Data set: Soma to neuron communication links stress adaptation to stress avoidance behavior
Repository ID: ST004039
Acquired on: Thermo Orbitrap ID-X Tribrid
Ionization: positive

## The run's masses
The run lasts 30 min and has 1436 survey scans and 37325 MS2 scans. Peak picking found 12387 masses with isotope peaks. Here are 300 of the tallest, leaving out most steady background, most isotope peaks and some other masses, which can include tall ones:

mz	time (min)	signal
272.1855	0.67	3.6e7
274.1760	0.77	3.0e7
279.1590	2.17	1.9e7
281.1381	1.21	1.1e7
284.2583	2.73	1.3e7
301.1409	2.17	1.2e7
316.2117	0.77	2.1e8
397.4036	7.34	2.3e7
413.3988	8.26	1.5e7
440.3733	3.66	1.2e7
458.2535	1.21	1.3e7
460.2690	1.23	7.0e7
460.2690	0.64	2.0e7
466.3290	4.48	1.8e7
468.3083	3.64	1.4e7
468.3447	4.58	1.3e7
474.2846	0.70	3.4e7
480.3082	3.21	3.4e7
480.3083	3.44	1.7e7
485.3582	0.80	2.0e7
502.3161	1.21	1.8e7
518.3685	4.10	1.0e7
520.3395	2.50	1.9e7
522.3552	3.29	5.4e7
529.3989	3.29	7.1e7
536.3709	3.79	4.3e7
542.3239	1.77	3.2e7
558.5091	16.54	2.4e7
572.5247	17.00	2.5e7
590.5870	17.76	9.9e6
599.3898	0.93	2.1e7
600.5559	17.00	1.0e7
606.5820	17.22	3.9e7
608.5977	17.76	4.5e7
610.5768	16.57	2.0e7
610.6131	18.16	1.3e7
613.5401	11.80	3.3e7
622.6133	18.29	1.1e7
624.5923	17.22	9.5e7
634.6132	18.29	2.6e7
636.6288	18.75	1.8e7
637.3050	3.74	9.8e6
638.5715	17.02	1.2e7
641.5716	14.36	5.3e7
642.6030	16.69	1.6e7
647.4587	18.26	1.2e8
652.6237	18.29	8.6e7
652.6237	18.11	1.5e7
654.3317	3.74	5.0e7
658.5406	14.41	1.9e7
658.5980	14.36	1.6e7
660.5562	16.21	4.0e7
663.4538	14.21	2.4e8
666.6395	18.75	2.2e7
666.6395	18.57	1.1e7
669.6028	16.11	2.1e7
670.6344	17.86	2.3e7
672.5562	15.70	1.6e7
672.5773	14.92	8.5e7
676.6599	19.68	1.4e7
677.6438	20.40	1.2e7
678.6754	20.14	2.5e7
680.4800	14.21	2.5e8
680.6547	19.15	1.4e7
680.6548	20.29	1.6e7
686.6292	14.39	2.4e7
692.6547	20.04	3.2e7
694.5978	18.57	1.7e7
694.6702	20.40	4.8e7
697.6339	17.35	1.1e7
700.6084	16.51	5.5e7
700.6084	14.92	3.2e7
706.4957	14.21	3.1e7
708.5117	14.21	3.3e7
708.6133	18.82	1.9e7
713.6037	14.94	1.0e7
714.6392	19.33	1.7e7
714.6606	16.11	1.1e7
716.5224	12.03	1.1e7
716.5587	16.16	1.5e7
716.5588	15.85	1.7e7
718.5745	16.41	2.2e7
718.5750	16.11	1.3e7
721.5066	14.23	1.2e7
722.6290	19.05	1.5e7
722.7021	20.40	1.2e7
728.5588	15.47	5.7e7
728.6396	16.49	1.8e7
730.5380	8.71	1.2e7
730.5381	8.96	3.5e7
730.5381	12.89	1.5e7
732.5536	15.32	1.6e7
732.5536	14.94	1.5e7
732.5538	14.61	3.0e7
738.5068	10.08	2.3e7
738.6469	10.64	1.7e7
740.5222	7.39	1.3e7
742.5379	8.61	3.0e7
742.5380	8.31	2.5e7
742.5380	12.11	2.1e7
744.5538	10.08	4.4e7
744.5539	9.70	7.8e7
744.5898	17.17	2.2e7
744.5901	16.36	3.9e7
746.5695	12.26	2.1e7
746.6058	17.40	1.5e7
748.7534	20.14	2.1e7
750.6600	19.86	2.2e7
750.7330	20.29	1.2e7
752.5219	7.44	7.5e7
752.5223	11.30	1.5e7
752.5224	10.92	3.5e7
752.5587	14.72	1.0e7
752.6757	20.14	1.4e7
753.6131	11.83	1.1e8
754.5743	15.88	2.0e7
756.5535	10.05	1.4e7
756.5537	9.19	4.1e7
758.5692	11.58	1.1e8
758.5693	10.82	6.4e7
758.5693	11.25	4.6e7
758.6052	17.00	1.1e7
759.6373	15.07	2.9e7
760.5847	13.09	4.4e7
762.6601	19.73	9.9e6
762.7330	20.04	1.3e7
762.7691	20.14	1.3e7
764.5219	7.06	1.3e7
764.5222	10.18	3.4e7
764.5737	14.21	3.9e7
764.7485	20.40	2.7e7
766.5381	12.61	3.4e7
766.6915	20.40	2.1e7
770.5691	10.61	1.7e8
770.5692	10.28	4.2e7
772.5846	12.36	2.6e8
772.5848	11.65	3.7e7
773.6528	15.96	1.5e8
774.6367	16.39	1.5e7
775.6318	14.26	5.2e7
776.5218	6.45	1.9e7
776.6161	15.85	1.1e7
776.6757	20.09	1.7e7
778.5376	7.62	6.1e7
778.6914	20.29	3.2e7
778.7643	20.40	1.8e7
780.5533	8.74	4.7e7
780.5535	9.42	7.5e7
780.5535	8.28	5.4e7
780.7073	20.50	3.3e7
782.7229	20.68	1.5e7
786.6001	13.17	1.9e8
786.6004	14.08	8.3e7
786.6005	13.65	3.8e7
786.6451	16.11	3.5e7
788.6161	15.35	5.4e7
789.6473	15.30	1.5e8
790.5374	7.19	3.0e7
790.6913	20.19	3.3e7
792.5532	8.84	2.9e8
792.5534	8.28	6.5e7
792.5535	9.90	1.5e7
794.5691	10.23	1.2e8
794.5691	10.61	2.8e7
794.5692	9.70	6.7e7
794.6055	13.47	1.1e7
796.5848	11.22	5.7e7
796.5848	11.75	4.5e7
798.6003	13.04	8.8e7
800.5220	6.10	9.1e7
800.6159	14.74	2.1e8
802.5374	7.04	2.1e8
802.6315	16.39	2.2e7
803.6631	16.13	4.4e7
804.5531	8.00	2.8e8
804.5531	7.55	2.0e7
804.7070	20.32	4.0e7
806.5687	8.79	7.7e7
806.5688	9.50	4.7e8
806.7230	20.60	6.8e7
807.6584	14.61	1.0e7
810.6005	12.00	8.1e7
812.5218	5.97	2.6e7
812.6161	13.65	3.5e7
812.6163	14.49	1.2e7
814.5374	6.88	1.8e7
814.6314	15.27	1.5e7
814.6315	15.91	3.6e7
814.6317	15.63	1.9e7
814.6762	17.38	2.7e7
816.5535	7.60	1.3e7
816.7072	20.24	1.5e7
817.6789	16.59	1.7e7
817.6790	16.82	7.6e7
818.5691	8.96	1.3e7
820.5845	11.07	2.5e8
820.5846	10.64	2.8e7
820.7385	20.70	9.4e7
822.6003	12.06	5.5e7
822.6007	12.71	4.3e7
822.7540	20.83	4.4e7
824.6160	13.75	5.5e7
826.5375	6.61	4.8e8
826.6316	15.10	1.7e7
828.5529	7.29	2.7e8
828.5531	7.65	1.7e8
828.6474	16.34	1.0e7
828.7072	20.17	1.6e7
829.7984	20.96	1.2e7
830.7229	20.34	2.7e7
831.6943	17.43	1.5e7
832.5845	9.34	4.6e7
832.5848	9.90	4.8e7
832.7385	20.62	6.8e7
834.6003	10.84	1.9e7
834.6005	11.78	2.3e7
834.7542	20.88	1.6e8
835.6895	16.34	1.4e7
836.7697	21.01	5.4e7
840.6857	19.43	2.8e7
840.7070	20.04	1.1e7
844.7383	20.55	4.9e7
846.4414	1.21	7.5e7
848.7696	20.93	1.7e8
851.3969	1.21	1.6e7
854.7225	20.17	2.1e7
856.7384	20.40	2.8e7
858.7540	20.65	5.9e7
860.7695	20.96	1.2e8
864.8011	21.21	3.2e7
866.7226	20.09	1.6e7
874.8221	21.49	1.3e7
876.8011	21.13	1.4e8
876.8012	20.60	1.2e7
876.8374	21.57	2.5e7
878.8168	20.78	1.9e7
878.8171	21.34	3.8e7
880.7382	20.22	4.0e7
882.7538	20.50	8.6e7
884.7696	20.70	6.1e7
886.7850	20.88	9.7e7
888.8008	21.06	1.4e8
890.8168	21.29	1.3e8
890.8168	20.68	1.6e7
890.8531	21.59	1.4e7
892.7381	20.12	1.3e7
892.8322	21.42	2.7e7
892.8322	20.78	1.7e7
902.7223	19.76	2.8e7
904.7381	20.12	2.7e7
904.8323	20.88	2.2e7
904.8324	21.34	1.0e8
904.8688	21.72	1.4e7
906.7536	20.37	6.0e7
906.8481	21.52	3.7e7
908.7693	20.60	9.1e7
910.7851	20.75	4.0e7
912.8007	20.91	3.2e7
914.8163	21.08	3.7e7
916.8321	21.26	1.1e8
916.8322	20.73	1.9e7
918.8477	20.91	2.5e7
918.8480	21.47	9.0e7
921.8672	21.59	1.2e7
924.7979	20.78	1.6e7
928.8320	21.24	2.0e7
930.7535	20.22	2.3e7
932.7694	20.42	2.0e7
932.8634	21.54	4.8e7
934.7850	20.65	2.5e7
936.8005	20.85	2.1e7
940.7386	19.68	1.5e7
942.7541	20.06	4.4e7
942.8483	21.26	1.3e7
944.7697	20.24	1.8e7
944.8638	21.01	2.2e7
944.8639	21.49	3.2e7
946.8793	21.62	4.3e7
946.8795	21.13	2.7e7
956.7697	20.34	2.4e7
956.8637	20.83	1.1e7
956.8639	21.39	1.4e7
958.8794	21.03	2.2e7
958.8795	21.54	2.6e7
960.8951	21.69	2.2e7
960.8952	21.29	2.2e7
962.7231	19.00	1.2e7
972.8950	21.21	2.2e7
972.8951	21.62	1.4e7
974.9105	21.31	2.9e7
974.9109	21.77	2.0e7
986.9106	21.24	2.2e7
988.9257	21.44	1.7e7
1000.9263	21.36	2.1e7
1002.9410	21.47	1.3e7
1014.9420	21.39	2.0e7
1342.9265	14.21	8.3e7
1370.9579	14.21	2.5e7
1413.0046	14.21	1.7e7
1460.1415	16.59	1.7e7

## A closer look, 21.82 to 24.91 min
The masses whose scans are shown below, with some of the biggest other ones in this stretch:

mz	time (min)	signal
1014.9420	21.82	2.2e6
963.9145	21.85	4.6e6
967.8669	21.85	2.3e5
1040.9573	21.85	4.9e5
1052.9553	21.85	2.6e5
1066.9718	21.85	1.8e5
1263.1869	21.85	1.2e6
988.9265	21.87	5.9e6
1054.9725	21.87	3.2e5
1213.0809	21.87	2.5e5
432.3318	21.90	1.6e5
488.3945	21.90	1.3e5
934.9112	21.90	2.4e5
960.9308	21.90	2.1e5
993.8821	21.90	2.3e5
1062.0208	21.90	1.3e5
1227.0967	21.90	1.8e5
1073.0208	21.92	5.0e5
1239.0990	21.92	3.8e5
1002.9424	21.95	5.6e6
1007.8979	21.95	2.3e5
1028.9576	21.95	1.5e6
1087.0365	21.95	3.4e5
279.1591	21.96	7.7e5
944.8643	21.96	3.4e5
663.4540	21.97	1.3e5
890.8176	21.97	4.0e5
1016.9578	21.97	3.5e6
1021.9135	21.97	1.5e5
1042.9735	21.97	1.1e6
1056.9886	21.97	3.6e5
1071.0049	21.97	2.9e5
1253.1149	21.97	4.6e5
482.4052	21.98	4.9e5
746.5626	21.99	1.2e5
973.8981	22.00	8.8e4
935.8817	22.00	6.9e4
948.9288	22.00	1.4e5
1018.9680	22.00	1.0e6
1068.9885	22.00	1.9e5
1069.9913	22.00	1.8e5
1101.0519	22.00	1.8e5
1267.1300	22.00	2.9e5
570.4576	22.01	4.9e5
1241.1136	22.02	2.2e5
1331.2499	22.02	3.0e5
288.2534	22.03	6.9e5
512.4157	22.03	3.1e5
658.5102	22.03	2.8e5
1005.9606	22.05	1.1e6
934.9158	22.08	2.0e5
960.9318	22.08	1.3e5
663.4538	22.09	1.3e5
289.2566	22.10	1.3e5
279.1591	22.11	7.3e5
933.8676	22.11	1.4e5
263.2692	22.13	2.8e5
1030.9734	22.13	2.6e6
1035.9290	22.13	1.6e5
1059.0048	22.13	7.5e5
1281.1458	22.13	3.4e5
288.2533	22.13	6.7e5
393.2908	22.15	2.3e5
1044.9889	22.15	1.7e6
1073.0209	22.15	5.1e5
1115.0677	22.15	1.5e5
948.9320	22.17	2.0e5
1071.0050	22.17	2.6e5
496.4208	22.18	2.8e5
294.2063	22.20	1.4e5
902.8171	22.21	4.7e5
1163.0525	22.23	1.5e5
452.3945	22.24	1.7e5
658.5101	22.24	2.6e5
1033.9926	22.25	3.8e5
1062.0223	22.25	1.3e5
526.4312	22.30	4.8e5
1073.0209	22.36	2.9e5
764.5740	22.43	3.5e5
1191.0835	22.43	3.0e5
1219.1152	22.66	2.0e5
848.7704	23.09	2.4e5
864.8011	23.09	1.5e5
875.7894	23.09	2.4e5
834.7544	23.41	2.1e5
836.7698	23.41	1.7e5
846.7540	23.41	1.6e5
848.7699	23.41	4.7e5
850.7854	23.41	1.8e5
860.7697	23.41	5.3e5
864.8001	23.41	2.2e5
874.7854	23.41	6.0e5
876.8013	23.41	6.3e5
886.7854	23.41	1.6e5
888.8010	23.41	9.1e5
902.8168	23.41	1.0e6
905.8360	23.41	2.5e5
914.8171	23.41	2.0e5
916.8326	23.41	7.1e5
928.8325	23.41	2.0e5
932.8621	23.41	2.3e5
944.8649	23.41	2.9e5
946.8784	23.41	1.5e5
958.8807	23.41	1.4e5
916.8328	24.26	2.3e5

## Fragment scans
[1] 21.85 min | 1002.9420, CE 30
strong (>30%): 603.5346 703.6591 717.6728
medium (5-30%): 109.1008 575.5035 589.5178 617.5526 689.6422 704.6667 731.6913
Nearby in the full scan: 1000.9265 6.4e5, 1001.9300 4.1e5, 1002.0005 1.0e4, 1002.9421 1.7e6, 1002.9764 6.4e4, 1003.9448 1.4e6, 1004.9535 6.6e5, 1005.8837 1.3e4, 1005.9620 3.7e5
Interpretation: Level 3: TG 61:2 | C64H120O6 | [M+NH4]+.
Fragment ions:
  109.1008 = C8H13+
  575.5035 = C37H67O4+
  589.5178 = C38H69O4+
  603.5346 = C39H71O4+
  689.6422 = C45H85O4+
  703.6591 = C46H87O4+
  717.6728 = C47H89O4+
  731.6913 = C48H91O4+

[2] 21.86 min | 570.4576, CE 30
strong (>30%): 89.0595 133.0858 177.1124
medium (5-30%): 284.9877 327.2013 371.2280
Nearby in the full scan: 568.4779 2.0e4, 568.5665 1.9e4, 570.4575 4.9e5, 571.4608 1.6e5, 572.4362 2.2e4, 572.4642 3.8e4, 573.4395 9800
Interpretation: C29H64NO9+; most likely C29H60O9 as [M+NH4]+. No structure assigned.
Possible structures for C29H60O9 [M+NH4]+ (probability):
  CCCCCCCCCCCC(C)OCCOCCOCCOCCOCCOCCOCCOCCO 0.26
  CCCCCCCCCCCCCOCCOCCOCCOCCOCCOCCOCCOCCO 0.14
  CCCCCCCCCCC(CC)OCCOCCOCCOCCOCCOCCOCCOCCO (in silico) 0.04
  CCCCCCC(CCCCCC)OCCOCCOCCOCCOCCOCCOCCOCCO (in silico) 0.03
  none of these 0.53
Fragment ions:
  89.0595 = C4H9O2+
  133.0858 = C6H13O3+
  177.1124 = C8H17O4+
  327.2013 = C14H31O8+

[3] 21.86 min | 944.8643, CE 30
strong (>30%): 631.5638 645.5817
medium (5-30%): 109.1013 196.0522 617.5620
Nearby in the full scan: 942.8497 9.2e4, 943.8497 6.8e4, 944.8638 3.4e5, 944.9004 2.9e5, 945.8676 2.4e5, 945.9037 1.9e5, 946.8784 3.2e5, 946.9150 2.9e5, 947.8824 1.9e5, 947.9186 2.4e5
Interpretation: Level 3: TG 57:3 | C60H110O6 | [M+NH4]+.
Fragment ions:
  109.1013 = C8H13+
  196.0522 = C13H8O2+•
  631.5638 = C41H75O4+
  645.5817 = C42H77O4+

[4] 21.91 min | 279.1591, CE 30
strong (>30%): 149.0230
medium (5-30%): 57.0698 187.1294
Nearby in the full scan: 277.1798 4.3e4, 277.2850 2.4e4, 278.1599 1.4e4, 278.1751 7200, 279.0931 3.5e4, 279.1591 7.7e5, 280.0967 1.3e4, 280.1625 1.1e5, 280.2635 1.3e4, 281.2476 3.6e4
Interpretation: Ion formula C16H23O4+; adduct and structure open. Likely class: Benzene and substituted derivatives.
Possible structures for C16H22O4 [M+H]+ (probability):
  Dibutyl phthalate, CCCCOC(=O)c1ccccc1C(=O)OCCCC 0.32
  Diisobutyl phthalate, CC(C)COC(=O)c1ccccc1C(=O)OCC(C)C 0.10
  Octyl hydrogen phthalate, CCCCCCCCOC(=O)c1ccccc1C(=O)O 0.07
  none of these 0.51
Fragment ions:
  57.0698 = C4H9+
  149.0230 = C8H5O3+

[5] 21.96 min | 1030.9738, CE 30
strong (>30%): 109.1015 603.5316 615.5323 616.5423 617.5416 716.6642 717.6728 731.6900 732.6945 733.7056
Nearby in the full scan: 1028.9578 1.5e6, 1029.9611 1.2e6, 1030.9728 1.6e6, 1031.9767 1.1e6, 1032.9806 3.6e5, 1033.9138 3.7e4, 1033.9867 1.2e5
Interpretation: Ion formula probably C66H128NO6+.
Fragment ions:
  109.1015 = C8H13+
  616.5423 = C40H72O4+•
  716.6642 = C47H88O4+•
  717.6728 = C47H89O4+
  731.6900 = C48H91O4+
  733.7056 = C48H93O4+

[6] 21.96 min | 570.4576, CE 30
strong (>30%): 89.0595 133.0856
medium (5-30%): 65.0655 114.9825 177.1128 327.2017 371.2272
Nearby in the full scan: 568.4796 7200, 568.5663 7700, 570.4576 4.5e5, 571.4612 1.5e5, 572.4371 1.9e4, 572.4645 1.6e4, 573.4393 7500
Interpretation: C29H64NO9+; most likely C29H60O9 as [M+NH4]+. No structure assigned. Likely class: Organooxygen compounds.
Possible structures for C29H60O9 [M+NH4]+ (probability):
  CCCCCCCCCCCC(C)OCCOCCOCCOCCOCCOCCOCCOCCO 0.26
  CCCCCCCCCCCCCOCCOCCOCCOCCOCCOCCOCCOCCO 0.14
  CCCCCCCCCCC(CC)OCCOCCOCCOCCOCCOCCOCCOCCO (in silico) 0.04
  CCCCCCC(CCCCCC)OCCOCCOCCOCCOCCOCCOCCOCCO (in silico) 0.03
  none of these 0.53
Fragment ions:
  89.0595 = C4H9O2+
  133.0856 = C6H13O3+
  327.2017 = C14H31O8+
  371.2272 = C16H35O9+

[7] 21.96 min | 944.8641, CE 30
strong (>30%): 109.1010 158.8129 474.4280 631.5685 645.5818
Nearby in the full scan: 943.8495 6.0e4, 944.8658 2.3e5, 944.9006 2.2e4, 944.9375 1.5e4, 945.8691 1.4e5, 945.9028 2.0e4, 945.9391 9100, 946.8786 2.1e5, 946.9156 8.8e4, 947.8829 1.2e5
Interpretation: Lipid: TG 57:3 (C60H110O6, [M+NH4]+).
Fragment ions:
  109.1010 = C8H13+
  645.5818 = C42H77O4+

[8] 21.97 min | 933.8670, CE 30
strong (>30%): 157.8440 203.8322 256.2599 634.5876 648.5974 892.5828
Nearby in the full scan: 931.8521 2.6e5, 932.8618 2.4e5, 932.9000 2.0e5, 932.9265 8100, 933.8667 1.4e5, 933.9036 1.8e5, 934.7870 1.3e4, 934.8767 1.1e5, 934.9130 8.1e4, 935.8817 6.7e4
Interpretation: Ion formula probably C59H114NO6+. What was isolated is the M+1 isotope of that ion. The spectrum may be mixed.

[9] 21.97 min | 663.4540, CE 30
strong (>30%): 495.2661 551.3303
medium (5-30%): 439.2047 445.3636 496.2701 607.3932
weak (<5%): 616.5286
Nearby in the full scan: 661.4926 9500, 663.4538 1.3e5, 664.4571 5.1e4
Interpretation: Ion formula C42H64O4P+; adduct and structure open. A better scan would help confirm this.

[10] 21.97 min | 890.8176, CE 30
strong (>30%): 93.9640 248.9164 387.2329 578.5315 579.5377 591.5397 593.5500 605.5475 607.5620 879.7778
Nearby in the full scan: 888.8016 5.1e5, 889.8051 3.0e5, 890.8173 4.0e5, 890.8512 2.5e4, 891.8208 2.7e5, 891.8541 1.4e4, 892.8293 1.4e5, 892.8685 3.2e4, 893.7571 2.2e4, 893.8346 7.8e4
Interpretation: Ion formula probably C56H108NO6+.

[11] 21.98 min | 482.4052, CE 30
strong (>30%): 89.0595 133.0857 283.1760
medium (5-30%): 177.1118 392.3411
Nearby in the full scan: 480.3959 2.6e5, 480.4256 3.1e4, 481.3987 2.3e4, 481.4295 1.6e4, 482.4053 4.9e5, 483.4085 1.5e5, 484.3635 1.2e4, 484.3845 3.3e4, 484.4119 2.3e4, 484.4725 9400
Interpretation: [M+NH4]+ of C25H52O7; a weak lead is CCCCCCCCCCCCCOCCOCCOCCOCCOCCOCCO or something close to it. Likely class: Organooxygen compounds.
Possible structures for C25H52O7 [M+NH4]+ (probability):
  CCCCCCCCCCCCCOCCOCCOCCOCCOCCOCCO 0.32
  none of these 0.68

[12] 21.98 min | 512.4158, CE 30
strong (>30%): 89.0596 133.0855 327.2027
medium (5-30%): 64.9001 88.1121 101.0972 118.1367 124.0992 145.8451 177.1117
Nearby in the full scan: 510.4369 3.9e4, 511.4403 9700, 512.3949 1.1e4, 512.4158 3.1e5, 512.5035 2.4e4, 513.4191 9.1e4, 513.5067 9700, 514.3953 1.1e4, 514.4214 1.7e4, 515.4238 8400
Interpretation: C26H58NO8+; most likely C26H54O8 as [M+NH4]+. No structure assigned.
Fragment ions:
  89.0596 = C4H9O2+
  133.0855 = C6H13O3+
  177.1117 = C8H17O4+

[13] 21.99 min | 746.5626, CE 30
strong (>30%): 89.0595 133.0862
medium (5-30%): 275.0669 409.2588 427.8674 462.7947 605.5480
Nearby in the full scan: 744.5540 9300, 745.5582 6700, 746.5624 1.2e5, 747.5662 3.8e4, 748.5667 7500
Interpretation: Ion formula probably C37H80NO13+.
Possible structures for C37H76O13 [M+NH4]+ (probability):
  CCCCCCCCCCCCCOCCOCCOCCOCCOCCOCCOCCOCCOCCOCCOCCOCCO 0.11
  none of these 0.89
Fragment ions:
  89.0595 = C4H9O2+
  133.0862 = C6H13O3+
  409.2588 = C23H37O6+

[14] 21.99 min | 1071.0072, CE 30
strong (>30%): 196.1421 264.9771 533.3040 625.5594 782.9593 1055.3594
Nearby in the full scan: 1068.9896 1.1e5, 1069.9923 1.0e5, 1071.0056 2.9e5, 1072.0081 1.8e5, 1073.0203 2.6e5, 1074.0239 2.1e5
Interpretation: Ion formula probably C69H132NO6+. A better scan would help confirm this. Much of the strong signal is not assigned to this ion.

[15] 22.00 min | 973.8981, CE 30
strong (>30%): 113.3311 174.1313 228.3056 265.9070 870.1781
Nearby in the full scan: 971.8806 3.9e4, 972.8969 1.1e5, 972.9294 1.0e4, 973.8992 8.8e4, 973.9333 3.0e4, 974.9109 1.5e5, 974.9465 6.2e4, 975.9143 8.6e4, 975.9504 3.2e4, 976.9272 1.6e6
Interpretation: Ion formula probably C62H118NO6+. What was isolated is the M+1 isotope of that ion.

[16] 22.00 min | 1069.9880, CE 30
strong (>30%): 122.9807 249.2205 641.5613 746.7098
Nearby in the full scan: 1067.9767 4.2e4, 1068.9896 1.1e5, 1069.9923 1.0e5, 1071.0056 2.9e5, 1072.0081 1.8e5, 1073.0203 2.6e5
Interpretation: Ion formula probably C68H129N2O6+. Another ion of the same compound would help confirm this.

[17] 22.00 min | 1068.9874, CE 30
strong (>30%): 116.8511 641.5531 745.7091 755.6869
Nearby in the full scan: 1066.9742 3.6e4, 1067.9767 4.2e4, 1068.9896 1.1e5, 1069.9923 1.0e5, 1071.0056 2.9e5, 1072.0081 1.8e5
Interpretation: Ion formula C69H130NO6+; adduct and structure open.

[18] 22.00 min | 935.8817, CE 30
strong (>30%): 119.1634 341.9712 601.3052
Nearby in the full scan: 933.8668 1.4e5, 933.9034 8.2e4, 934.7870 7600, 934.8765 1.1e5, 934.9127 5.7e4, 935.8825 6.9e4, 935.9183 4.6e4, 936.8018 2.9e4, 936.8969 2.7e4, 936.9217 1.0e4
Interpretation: Ion formula probably C59H116NO6+. What was isolated is the M+1 isotope of that ion.

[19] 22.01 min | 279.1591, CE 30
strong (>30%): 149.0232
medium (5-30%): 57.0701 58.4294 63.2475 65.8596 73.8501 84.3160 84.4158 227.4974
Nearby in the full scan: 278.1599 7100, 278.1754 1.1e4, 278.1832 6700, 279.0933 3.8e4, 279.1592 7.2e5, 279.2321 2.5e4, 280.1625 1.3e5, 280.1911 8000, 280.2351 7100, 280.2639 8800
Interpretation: Ion formula C16H23O4+; adduct and structure open. Likely class: Benzene and substituted derivatives. A better scan would help confirm this.
Possible structures for C16H22O4 [M+H]+ (probability):
  Dibutyl phthalate, CCCCOC(=O)c1ccccc1C(=O)OCCCC 0.23
  Diisobutyl phthalate, CC(C)COC(=O)c1ccccc1C(=O)OCC(C)C 0.05
  Octyl hydrogen phthalate, CCCCCCCCOC(=O)c1ccccc1C(=O)O 0.05
  none of these 0.67
Fragment ions:
  57.0701 = C4H9+
  149.0232 = C8H5O3+

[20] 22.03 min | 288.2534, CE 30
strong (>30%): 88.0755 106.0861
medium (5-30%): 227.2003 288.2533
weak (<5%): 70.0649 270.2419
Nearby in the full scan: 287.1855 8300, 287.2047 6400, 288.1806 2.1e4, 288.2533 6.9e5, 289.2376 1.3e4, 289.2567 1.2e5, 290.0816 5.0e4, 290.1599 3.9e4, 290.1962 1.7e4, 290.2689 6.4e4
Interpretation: Neutral formula C16H33NO3 ([M+H]+); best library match Lauryl diethanolamide, SMILES CCCCCCCCCCCC(=O)N(CCO)CCO. Chain, branch and double-bond positions are not determined.
Fragment ions:
  70.0649 = C4H8N+
  88.0755 = C4H10NO+
  106.0861 = C4H12NO2+
  227.2003 = C14H27O2+ (loss of C2H7NO)
  270.2419 = C16H32NO2+ (loss of H2O)
  288.2533 = C16H34NO3+ precursor

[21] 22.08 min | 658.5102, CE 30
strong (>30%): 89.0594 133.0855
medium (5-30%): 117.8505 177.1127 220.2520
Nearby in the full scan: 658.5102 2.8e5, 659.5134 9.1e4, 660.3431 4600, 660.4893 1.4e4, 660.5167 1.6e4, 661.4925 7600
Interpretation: C33H72NO11+; most likely C33H68O11 as [M+NH4]+. No structure assigned. Likely class: Organooxygen compounds.
Fragment ions:
  89.0594 = C4H9O2+
  133.0855 = C6H13O3+
  177.1127 = C8H17O4+

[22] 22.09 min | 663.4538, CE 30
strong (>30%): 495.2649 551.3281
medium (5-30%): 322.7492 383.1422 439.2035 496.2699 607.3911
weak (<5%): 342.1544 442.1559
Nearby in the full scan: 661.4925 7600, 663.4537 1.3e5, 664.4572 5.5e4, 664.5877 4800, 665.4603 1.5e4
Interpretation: [M+H]+, C42H63O4P, CC(C)(C)c1ccc(OP(=O)(Oc2ccc(C(C)(C)C)cc2C(C)(C)C)Oc2ccc(C(C)(C)C)cc2C(C)(C)C)c(C(C)(C)C)c1, Tris(2,4-di-tert-butylphenyl)phosphate [level 2]. Belongs to Organic acids and derivatives > Organic phosphoric acids and derivatives.
Fragment ions:
  439.2035 = C26H32O4P+
  495.2649 = C30H40O4P+
  551.3281 = C34H48O4P+
  607.3911 = C38H56O4P+ (loss of C4H8)

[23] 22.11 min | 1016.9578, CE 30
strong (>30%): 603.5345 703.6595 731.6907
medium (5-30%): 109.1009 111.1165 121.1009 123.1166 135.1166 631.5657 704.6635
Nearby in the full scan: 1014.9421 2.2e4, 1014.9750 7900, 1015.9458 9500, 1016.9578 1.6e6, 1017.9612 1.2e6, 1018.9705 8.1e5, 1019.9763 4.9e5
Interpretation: triacylglycerol; TG 62:2; C65H122O6; [M+NH4]+.
Fragment ions:
  109.1009 = C8H13+
  111.1165 = C8H15+
  121.1009 = C9H13+
  123.1166 = C9H15+
  135.1166 = C10H15+
  603.5345 = C39H71O4+
  631.5657 = C41H75O4+
  703.6595 = C46H87O4+
  731.6907 = C48H91O4+

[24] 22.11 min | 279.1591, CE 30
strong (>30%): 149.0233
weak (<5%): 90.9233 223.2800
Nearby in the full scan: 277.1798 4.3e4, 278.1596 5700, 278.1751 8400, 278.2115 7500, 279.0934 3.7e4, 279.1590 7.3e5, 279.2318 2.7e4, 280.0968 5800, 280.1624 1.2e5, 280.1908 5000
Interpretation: Ion formula C16H23O4+; adduct and structure open. Likely class: Benzene and substituted derivatives.
Possible structures for C16H22O4 [M+H]+ (probability):
  Dibutyl phthalate, CCCCOC(=O)c1ccccc1C(=O)OCCCC 0.26
  Octyl hydrogen phthalate, CCCCCCCCOC(=O)c1ccccc1C(=O)O 0.05
  Diisobutyl phthalate, CC(C)COC(=O)c1ccccc1C(=O)OCC(C)C 0.05
  none of these 0.64
Fragment ions:
  149.0233 = C8H5O3+

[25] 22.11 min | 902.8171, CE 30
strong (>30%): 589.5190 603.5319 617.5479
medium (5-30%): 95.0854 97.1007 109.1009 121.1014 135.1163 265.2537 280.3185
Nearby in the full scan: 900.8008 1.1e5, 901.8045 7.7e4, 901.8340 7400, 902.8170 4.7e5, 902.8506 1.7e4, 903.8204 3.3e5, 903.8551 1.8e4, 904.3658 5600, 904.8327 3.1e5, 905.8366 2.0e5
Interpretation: Level 3: TG 54:3 | C57H104O6 | [M+NH4]+.
Fragment ions:
  95.0854 = C7H11+
  97.1007 = C7H13+
  109.1009 = C8H13+
  121.1014 = C9H13+
  135.1163 = C10H15+
  589.5190 = C38H69O4+
  603.5319 = C39H71O4+
  617.5479 = C40H73O4+

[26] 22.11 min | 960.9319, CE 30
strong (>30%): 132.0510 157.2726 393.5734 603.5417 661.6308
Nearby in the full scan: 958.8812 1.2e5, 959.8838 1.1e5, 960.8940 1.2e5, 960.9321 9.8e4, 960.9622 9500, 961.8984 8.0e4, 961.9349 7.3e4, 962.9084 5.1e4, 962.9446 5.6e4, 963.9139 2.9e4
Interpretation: Ion formula probably C62H122NO5+. Another ion of the same compound would help confirm this. Much of the strong signal is not assigned to this ion. The spectrum may be mixed.

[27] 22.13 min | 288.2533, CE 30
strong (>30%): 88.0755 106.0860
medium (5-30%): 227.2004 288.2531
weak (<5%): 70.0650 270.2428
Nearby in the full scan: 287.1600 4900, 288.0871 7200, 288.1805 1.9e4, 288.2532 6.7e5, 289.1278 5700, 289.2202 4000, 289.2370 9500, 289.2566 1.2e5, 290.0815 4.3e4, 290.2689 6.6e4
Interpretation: Lauryl diethanolamide, C16H33NO3, [M+H]+, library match (level 2). SMILES CCCCCCCCCCCC(=O)N(CCO)CCO The spectrum does not place double bonds or branches.
Fragment ions:
  70.0650 = C4H8N+
  88.0755 = C4H10NO+
  106.0860 = C4H12NO2+
  227.2004 = C14H27O2+ (loss of C2H7NO)
  270.2428 = C16H32NO2+ (loss of H2O)
  288.2531 = C16H34NO3+ precursor

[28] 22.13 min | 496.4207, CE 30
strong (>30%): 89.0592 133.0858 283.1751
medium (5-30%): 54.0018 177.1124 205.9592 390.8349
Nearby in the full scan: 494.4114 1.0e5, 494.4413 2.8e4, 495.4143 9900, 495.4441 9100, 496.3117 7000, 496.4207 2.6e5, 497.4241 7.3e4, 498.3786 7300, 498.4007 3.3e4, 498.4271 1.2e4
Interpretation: C26H58NO7+; most likely C26H54O7 as [M+NH4]+. No structure assigned. Likely class: Organooxygen compounds.
Fragment ions:
  283.1751 = C12H27O7+

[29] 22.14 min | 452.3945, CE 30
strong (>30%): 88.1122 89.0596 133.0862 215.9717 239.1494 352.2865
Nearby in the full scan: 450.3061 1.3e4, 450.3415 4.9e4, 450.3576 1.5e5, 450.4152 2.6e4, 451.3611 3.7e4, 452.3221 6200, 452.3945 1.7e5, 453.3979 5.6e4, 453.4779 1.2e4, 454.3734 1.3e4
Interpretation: Ion formula C24H54NO6+; adduct and structure open. Likely class: Organooxygen compounds.
Fragment ions:
  239.1494 = C10H23O6+

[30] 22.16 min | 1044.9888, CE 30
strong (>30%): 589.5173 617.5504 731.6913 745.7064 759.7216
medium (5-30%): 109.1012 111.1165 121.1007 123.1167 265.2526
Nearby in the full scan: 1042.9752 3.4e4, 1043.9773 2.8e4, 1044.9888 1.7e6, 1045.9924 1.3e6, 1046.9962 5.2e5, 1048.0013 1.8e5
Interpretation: C67H130NO6+; most likely C67H126O6 as [M+NH4]+. No structure assigned. Likely class: Glycerolipids.
Fragment ions:
  109.1012 = C8H13+
  111.1165 = C8H15+
  121.1007 = C9H13+
  123.1167 = C9H15+
  265.2526 = C18H33O+
  589.5173 = C38H69O4+
  617.5504 = C40H73O4+
  731.6913 = C48H91O4+
  745.7064 = C49H93O4+
  759.7216 = C50H95O4+

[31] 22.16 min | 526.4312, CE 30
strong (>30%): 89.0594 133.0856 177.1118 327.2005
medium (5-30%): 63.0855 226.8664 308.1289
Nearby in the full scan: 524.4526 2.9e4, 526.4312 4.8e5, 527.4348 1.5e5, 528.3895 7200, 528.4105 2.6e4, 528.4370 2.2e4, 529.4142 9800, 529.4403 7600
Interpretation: C27H60NO8+; most likely C27H56O8 as [M+NH4]+. No structure assigned. Likely class: Organooxygen compounds.
Possible structures for C27H56O8 [M+NH4]+ (probability):
  CCCCCCCCCCCCCOCCOCCOCCOCCOCCOCCOCCO 0.19
  CCCCCCCCCCCC(C)OCCOCCOCCOCCOCCOCCOCCO (in silico) 0.10
  none of these 0.71
Fragment ions:
  327.2005 = C14H31O8+

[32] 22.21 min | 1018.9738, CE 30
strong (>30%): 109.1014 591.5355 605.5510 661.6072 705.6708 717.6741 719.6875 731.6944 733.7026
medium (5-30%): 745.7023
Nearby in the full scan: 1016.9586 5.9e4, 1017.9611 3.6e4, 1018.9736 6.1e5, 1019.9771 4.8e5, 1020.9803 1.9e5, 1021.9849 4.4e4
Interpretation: Lipid: TG 62:1 (C65H124O6, [M+NH4]+). Sum composition; the individual chains are not resolved.
Fragment ions:
  109.1014 = C8H13+
  717.6741 = C47H89O4+

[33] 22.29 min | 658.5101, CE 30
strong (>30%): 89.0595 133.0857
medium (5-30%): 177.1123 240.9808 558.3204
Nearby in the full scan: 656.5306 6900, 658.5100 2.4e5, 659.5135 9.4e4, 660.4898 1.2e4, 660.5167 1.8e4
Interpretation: C33H72NO11+; most likely C33H68O11 as [M+NH4]+. No structure assigned. Likely class: Organooxygen compounds.
Fragment ions:
  89.0595 = C4H9O2+
  133.0857 = C6H13O3+
  177.1123 = C8H17O4+

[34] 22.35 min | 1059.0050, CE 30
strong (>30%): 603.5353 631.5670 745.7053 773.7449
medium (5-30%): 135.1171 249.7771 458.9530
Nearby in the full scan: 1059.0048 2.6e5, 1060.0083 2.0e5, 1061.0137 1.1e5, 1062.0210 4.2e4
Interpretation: Ion formula probably C68H132NO6+.
Fragment ions:
  135.1171 = C10H15+
  603.5353 = C39H71O4+
  745.7053 = C49H93O4+

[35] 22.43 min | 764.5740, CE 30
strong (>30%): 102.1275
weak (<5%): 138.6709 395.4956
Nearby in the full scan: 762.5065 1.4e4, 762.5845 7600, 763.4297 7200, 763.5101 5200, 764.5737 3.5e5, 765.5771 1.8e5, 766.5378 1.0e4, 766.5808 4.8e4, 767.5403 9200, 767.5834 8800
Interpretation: Ion formula probably C37H82NO14+. Another ion of the same compound would help confirm this.
Fragment ions:
  102.1275 = C6H16N+

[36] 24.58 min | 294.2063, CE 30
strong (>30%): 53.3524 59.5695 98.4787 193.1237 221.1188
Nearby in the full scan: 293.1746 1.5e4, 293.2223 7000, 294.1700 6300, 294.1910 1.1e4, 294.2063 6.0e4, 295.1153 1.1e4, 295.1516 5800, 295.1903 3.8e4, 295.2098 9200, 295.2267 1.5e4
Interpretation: Ion formula C17H28NO3+; adduct and structure open. A better scan would help confirm this. Much of the strong signal is not assigned to this ion.

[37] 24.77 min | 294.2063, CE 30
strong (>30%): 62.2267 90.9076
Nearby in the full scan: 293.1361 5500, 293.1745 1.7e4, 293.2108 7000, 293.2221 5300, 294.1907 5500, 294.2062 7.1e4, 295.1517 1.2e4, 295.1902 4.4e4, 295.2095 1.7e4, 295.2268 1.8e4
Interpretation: Ion formula probably C17H28NO3+. A better scan would help confirm this. Much of the strong signal is not assigned to this ion.

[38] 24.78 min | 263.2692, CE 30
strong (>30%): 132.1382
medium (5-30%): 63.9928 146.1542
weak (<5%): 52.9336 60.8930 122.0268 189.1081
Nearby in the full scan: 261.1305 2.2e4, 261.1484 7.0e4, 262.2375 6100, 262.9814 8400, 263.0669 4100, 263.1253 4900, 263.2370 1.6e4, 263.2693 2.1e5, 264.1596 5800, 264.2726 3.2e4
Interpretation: Ion formula probably C14H35N2O2+. A better scan would help confirm this.
Fragment ions:
  132.1382 = C7H18NO+
  146.1542 = C8H20NO+

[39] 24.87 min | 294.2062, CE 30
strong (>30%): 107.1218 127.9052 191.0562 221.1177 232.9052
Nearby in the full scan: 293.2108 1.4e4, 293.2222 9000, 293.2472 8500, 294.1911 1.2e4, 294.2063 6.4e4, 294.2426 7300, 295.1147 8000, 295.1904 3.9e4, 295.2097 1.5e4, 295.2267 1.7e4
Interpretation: Ion formula probably C17H28NO3+. Much of the strong signal is not assigned to this ion.

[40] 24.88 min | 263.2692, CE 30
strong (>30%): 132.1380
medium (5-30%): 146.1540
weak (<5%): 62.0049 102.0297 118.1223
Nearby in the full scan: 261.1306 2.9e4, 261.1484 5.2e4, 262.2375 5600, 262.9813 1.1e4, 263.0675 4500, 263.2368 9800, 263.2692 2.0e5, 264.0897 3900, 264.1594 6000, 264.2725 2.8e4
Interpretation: Ion formula probably C14H35N2O2+. A better scan would help confirm this.
Fragment ions:
  118.1223 = C6H16NO+
  132.1380 = C7H18NO+
  146.1540 = C8H20NO+

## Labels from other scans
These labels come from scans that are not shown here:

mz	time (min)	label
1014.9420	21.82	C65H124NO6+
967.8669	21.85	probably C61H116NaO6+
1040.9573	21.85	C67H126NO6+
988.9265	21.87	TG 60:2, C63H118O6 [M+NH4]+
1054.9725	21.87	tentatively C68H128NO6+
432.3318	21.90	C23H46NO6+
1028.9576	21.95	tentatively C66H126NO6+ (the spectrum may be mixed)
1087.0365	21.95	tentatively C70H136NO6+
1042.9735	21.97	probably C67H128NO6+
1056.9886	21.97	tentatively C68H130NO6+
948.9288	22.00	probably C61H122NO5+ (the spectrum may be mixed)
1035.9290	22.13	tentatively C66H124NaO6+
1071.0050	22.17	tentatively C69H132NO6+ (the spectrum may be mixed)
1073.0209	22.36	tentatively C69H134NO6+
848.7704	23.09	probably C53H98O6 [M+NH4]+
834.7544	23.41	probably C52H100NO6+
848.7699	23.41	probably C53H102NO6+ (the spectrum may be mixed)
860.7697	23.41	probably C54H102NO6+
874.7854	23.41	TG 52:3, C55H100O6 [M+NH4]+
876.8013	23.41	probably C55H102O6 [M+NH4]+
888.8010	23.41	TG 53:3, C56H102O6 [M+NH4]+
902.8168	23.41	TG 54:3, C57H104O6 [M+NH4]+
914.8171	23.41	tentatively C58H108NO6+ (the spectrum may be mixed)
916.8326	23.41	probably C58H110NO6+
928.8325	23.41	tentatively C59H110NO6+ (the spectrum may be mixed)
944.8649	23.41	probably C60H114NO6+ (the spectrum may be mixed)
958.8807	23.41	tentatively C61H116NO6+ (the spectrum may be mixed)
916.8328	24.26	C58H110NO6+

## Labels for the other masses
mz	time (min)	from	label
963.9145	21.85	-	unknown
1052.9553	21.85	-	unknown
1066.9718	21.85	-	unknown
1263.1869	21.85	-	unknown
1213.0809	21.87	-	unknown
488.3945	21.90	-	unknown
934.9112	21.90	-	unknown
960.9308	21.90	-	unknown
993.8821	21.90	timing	probably [M+Na]+ of the molecule that gives 988.9265 (TG 60:2)
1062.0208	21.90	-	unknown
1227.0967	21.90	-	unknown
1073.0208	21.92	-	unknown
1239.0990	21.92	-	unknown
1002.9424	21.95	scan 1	TG 61:2, C64H120O6 [M+NH4]+
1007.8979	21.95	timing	probably [M+Na]+ of the molecule that gives 1002.9424 (TG 61:2)
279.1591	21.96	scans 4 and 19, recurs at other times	C16H23O4+ (perhaps background, or a peak's tail)
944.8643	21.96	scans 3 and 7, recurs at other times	TG 57:3, C60H110O6 [M+NH4]+ (perhaps background, or a peak's tail)
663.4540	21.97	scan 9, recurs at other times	probably C42H64O4P+ (perhaps background, or a peak's tail)
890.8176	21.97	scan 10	tentatively C56H108NO6+
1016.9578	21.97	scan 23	TG 62:2, C65H122O6 [M+NH4]+
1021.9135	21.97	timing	probably [M+Na]+ of the molecule that gives 1016.9578 (TG 62:2)
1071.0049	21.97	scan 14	tentatively C69H132NO6+ (the spectrum may be mixed)
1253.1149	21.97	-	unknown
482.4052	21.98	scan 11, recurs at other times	tentatively CCCCCCCCCCCCCOCCOCCOCCOCCOCCOCCO or an isomer, C25H52O7 [M+NH4]+, usually a lab contaminant (perhaps background, or a peak's tail)
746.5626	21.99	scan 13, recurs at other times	tentatively C37H80NO13+ (perhaps background, or a peak's tail)
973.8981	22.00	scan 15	perhaps an isotope peak of C62H118NO6+
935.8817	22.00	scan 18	perhaps an isotope peak of C59H116NO6+
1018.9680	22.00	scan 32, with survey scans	probably an isotope peak of 1016.9578, and not the ion that its scan alone suggests
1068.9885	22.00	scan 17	probably C69H130NO6+
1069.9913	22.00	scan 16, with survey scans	probably an isotope peak of 1068.9885, and not the ion that its scan alone suggests
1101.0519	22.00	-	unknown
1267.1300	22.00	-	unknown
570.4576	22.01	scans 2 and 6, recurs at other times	probably C29H60O9 [M+NH4]+ (perhaps background, or a peak's tail)
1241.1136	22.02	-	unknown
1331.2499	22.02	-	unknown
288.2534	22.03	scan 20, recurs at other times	putatively Lauryl diethanolamide or an isomer, C16H33NO3 [M+H]+, usually a lab contaminant (perhaps background, or a peak's tail)
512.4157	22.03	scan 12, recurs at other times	probably C26H54O8 [M+NH4]+ (perhaps background, or a peak's tail)
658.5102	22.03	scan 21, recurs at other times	probably C33H68O11 [M+NH4]+ (perhaps background, or a peak's tail)
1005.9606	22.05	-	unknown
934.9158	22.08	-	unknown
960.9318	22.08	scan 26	tentatively C62H122NO5+ (the spectrum may be mixed)
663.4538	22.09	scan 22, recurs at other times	putatively Tris(2,4-di-tert-butylphenyl)phosphate, C42H63O4P [M+H]+, usually a lab contaminant (perhaps background, or a peak's tail)
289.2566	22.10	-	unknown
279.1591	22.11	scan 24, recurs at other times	C16H23O4+ (perhaps background, or a peak's tail)
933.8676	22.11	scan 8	perhaps an isotope peak of C59H114NO6+
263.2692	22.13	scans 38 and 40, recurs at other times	tentatively C14H35N2O2+ (perhaps background, or a peak's tail)
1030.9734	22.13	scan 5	tentatively C66H128NO6+
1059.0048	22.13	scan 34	tentatively C68H132NO6+
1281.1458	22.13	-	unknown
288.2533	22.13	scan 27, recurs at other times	putatively Lauryl diethanolamide or an isomer, C16H33NO3 [M+H]+, usually a lab contaminant (perhaps background, or a peak's tail)
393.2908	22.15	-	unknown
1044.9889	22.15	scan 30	probably C67H126O6 [M+NH4]+
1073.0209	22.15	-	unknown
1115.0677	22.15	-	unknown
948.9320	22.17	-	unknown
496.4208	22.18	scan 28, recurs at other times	probably C26H54O7 [M+NH4]+ (perhaps background, or a peak's tail)
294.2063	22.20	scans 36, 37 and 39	probably C17H28NO3+ (the spectrum may be mixed)
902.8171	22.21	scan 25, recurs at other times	TG 54:3, C57H104O6 [M+NH4]+ (perhaps background, or a peak's tail)
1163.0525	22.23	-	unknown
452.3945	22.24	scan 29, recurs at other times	C24H54NO6+ (perhaps background, or a peak's tail)
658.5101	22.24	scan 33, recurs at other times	probably C33H68O11 [M+NH4]+ (perhaps background, or a peak's tail)
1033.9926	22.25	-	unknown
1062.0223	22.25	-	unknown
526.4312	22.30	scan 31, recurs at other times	probably C27H56O8 [M+NH4]+ (perhaps background, or a peak's tail)
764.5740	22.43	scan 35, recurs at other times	tentatively C37H82NO14+ (perhaps background, or a peak's tail)
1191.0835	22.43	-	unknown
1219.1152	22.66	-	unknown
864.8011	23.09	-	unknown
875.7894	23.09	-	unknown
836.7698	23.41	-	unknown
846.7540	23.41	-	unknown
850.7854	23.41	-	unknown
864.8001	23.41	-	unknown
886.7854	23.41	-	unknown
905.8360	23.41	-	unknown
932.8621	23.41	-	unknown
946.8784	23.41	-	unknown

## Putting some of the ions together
- At 21.87 min, 2 masses probably come from one molecule, TG 60:2 (C63H118O6): 988.9265 [M+NH4]+ and 993.8821 [M+Na]+.
- At 21.95 min, 2 masses probably come from one molecule, TG 61:2 (C64H120O6): 1002.9424 [M+NH4]+ and 1007.8979 [M+Na]+.
- At 21.97 min, 2 masses probably come from one molecule, TG 62:2 (C65H122O6): 1016.9578 [M+NH4]+ and 1021.9135 [M+Na]+.